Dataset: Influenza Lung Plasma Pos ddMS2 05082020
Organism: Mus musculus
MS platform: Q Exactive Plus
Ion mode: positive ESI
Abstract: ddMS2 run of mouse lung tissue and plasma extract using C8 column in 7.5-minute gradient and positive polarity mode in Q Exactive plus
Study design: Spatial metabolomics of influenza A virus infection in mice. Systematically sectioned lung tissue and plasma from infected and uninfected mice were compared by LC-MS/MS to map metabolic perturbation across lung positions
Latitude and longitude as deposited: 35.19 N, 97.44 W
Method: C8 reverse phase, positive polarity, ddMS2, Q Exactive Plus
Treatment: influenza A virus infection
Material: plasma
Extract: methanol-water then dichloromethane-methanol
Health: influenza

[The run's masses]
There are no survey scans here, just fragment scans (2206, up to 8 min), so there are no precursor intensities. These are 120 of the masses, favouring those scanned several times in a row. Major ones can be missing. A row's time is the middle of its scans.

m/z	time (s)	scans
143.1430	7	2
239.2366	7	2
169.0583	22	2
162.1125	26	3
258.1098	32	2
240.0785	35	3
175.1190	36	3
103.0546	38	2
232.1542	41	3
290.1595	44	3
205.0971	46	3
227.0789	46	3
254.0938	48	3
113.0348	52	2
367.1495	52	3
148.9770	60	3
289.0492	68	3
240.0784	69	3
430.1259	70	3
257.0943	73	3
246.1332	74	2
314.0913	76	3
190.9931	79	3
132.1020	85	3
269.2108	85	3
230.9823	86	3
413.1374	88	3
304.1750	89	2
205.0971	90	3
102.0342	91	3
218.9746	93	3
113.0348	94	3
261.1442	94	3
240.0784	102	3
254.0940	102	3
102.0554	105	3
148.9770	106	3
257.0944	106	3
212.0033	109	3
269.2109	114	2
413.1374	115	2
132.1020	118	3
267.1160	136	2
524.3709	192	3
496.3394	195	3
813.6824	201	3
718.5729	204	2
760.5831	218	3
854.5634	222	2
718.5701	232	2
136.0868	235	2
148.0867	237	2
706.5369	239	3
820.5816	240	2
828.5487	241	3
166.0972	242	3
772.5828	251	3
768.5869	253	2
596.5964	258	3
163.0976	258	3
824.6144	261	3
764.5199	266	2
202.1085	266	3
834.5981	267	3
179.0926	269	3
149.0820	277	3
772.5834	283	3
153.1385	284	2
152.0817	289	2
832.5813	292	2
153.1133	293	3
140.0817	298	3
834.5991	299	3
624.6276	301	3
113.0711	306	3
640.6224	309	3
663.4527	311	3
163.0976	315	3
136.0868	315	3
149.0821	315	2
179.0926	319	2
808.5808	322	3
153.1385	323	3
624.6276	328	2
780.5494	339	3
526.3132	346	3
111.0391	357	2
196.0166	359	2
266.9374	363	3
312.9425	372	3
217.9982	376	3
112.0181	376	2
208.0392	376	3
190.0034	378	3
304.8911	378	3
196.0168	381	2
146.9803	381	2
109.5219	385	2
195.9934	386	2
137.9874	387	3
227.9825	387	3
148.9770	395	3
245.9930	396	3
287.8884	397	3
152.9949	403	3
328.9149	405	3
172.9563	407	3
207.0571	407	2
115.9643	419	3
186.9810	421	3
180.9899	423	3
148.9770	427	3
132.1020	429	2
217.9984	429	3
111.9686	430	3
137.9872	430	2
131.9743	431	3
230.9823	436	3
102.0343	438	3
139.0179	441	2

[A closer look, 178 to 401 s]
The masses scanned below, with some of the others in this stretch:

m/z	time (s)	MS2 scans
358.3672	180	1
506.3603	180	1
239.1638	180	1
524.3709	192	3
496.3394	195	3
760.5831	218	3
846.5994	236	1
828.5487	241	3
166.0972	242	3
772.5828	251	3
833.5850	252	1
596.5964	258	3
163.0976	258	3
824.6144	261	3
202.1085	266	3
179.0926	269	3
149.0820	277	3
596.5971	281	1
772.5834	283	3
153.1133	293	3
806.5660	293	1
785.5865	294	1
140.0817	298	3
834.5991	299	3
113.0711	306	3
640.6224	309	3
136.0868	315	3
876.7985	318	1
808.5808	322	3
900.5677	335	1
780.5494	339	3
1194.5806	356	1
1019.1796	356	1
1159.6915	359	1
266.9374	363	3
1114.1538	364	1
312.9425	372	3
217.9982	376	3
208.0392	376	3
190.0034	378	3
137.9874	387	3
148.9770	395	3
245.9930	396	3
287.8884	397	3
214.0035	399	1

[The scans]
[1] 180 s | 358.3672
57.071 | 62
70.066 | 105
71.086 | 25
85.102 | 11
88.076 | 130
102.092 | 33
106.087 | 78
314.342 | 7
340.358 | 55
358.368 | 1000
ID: Ion formula C22H48NO2+; adduct and structure open. Estimated probability 1.00.
Peak assignments:
- 57.071 C4H9+
- 71.086 C5H11+
- 85.102 C6H13+
- 340.358 C22H46NO+
- 358.368 C22H48NO2+ (precursor)

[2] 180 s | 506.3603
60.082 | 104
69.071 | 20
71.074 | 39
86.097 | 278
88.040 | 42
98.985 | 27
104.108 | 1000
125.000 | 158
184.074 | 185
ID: Ion C26H53NO6P+, likely [M+H]+ of C26H52NO6P; structure open. Estimated probability 0.93.
Peak assignments:
- 60.082 C3H10N+
- 86.097 C5H12N+
- 88.040 C3H6NO2+
- 104.108 C5H14NO+
- 125.000 C2H6O4P+
- 184.074 C5H15NO4P+

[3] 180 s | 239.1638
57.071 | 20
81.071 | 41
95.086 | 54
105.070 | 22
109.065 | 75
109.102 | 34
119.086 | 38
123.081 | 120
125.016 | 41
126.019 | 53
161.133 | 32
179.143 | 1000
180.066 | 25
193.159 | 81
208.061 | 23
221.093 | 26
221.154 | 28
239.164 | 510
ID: Ion formula C14H23O3+; adduct and structure open. Estimated probability 1.00.
Peak assignments:
- 81.071 C6H9+
- 95.086 C7H11+
- 109.065 C7H9O+
- 123.081 C8H11O+
- 179.143 C12H19O+
- 193.159 C13H21O+
- 239.164 C14H23O3+ (precursor)

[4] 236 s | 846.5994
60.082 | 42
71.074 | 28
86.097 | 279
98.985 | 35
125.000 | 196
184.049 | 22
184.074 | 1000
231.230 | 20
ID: Tentative composition C49H85NO8P+. Estimated probability 0.82. Class: Glycerophospholipids.
Peak assignments:
- 60.082 C3H10N+
- 86.097 C5H12N+
- 125.000 C2H6O4P+
- 184.074 C5H15NO4P+

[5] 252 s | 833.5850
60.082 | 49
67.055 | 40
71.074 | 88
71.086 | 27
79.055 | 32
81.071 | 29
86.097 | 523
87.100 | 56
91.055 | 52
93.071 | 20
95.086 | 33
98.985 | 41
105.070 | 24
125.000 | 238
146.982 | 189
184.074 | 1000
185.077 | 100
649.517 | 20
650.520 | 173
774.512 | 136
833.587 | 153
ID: Fragments with one fitting formula: 91.055 C7H7+, 86.097 C5H12N+. Formula: undetermined. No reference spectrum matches.

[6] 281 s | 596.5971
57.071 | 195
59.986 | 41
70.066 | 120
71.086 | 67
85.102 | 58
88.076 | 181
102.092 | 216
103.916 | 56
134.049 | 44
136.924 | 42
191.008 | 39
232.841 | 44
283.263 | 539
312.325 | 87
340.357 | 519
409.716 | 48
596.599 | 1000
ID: Ion formula C38H78NO3+; adduct and structure open.

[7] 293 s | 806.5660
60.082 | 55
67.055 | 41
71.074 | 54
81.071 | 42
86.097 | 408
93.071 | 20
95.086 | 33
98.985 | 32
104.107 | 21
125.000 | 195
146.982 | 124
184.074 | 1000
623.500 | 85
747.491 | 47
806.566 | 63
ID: Probably PC 38:6, C46H80NO8P, as [M+H]+. Estimated probability 0.81.
Peak assignments:
- 60.082 C3H10N+
- 67.055 C5H7+
- 81.071 C6H9+
- 86.097 C5H12N+
- 125.000 C2H6O4P+
- 184.074 C5H15NO4P+
- 806.566 C46H81NO8P+ (precursor)

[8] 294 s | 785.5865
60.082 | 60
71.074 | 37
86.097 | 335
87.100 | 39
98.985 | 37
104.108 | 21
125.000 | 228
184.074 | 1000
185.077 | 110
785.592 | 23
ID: Tentative composition C42H84NNaO8P+. What was isolated is the M+1 isotope of that ion. Estimated probability 0.75.

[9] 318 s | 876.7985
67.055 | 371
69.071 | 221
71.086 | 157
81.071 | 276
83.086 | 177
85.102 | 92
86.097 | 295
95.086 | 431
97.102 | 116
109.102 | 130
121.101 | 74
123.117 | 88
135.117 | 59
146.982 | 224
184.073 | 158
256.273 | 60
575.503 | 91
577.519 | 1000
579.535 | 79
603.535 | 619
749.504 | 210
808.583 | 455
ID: Ion formula C55H106NO6+; adduct and structure open. Estimated probability 0.97.
Peak assignments:
- 67.055 C5H7+
- 69.071 C5H9+
- 71.086 C5H11+
- 81.071 C6H9+
- 83.086 C6H11+
- 85.102 C6H13+
- 95.086 C7H11+
- 97.102 C7H13+
- 109.102 C8H13+
- 121.101 C9H13+
- 123.117 C9H15+
- 135.117 C10H15+
- 603.535 C39H71O4+

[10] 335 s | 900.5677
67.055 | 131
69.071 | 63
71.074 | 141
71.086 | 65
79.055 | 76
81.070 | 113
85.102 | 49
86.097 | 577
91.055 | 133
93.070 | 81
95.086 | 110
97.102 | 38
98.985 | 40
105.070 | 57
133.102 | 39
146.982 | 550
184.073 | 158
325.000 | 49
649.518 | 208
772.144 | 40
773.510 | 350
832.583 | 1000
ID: Fragments with one fitting formula: 105.070 C8H9+, 95.086 C7H11+, 93.070 C7H9+, 91.055 C7H7+, 86.097 C5H12N+, 81.070 C6H9+, 79.055 C6H7+, 71.086 C5H11+, 69.071 C5H9+, 67.055 C5H7+. Formula: undetermined. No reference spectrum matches.

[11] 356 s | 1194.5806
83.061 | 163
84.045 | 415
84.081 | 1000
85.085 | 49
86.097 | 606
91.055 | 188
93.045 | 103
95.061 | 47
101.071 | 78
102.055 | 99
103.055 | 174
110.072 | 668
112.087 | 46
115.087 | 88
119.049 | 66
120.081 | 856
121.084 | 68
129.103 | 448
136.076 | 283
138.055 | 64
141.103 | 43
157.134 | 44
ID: Fragments with one fitting formula: 138.055 C7H8NO2+, 136.076 C8H10NO+, 120.081 C8H10N+, 115.087 C5H11N2O+, 110.072 C5H8N3+, 103.055 C8H7+, 102.055 C4H8NO2+, 101.071 C4H9N2O+, 93.045 C5H5N2+, 91.055 C7H7+, 86.097 C5H12N+, 84.081 C5H10N+, 84.045 C4H6NO+, 83.061 C4H7N2+. Commonly read as 136.076 (tyrosine immonium), 120.081 (phenylalanine immonium), 110.072 (histidine immonium), though other structures fit. Formula: undetermined. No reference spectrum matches.

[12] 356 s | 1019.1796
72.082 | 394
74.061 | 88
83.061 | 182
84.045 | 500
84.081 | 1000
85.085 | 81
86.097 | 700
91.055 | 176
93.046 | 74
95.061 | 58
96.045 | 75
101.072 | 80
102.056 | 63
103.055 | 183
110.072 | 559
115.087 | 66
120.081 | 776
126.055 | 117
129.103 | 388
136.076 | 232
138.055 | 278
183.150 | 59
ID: Fragments with one fitting formula: 138.055 C7H8NO2+, 136.076 C8H10NO+, 129.103 C6H13N2O+, 126.055 C6H8NO2+, 120.081 C8H10N+, 115.087 C5H11N2O+, 110.072 C5H8N3+, 103.055 C8H7+, 102.056 C4H8NO2+, 101.072 C4H9N2O+, 96.045 C5H6NO+, 95.061 C5H7N2+, 93.046 C5H5N2+, 91.055 C7H7+, 86.097 C5H12N+, 84.081 C5H10N+, 84.045 C4H6NO+, 83.061 C4H7N2+, 74.061 C3H8NO+, 72.082 C4H10N+. Commonly read as 136.076 (tyrosine immonium), 120.081 (phenylalanine immonium), 110.072 (histidine immonium), though other structures fit. Formula: undetermined. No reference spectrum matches.

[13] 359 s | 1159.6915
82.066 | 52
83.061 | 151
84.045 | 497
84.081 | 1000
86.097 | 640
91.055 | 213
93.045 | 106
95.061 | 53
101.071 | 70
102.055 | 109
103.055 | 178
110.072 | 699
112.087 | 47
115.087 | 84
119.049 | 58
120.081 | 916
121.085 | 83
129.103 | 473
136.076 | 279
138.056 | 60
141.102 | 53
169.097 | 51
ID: Fragments with one fitting formula: 138.056 C7H8NO2+, 136.076 C8H10NO+, 120.081 C8H10N+, 115.087 C5H11N2O+, 110.072 C5H8N3+, 103.055 C8H7+, 102.055 C4H8NO2+, 101.071 C4H9N2O+, 95.061 C5H7N2+, 93.045 C5H5N2+, 91.055 C7H7+, 86.097 C5H12N+, 84.081 C5H10N+, 84.045 C4H6NO+, 83.061 C4H7N2+, 82.066 C5H8N+. Commonly read as 136.076 (tyrosine immonium), 120.081 (phenylalanine immonium), 110.072 (histidine immonium), though other structures fit. Formula: undetermined. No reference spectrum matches.

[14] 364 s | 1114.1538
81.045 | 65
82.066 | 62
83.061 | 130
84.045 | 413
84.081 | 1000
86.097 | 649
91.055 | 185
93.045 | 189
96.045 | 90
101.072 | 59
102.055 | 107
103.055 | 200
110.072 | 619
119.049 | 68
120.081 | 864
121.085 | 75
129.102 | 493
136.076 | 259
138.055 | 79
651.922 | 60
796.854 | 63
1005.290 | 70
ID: Fragments with one fitting formula: 138.055 C7H8NO2+, 120.081 C8H10N+, 110.072 C5H8N3+, 103.055 C8H7+, 102.055 C4H8NO2+, 101.072 C4H9N2O+, 96.045 C5H6NO+, 93.045 C5H5N2+, 91.055 C7H7+, 86.097 C5H12N+, 84.081 C5H10N+, 84.045 C4H6NO+, 83.061 C4H7N2+, 82.066 C5H8N+, 81.045 C4H5N2+. Commonly read as 120.081 (phenylalanine immonium), 110.072 (histidine immonium), 91.055 (benzyl or tropylium), though other structures fit. Formula: undetermined. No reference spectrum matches.

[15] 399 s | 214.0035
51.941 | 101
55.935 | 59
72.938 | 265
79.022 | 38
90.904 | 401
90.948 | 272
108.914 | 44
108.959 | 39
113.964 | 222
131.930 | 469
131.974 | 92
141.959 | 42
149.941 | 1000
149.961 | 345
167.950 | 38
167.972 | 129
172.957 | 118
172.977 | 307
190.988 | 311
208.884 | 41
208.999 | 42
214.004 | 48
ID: Likely inorganic or metal-containing ion. Estimated probability 0.80.

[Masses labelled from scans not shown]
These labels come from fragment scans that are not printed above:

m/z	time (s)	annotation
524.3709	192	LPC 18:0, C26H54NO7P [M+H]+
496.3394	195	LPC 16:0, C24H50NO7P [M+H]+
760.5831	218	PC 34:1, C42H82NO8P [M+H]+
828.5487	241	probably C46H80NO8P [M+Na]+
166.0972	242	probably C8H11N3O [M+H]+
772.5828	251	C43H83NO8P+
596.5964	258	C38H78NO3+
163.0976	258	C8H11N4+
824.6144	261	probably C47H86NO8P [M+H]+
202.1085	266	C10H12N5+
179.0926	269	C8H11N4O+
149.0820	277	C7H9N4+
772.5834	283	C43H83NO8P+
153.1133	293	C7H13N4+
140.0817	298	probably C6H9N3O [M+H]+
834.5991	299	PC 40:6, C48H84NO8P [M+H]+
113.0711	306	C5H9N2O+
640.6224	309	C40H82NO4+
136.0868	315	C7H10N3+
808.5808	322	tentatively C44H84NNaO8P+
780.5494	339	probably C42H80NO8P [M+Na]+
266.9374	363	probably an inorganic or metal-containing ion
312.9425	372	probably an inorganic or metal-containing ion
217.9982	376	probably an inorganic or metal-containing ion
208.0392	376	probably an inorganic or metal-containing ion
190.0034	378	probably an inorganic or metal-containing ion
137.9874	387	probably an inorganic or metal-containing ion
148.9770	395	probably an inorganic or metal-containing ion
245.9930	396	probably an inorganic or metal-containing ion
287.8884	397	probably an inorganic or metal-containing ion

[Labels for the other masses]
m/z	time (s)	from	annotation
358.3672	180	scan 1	C22H48NO2+
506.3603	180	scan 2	probably C26H52NO6P [M+H]+
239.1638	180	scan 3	C14H23O3+
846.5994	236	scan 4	tentatively C49H85NO8P+
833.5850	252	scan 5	unknown
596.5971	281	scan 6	probably C38H78NO3+
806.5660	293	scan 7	likely PC 38:6, C46H80NO8P [M+H]+
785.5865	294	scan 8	perhaps an isotope peak of C42H84NNaO8P+
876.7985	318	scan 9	C55H106NO6+
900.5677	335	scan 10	unknown
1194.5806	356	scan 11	unknown
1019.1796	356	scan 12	unknown
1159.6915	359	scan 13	unknown
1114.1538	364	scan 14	unknown
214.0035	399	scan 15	probably an inorganic or metal-containing ion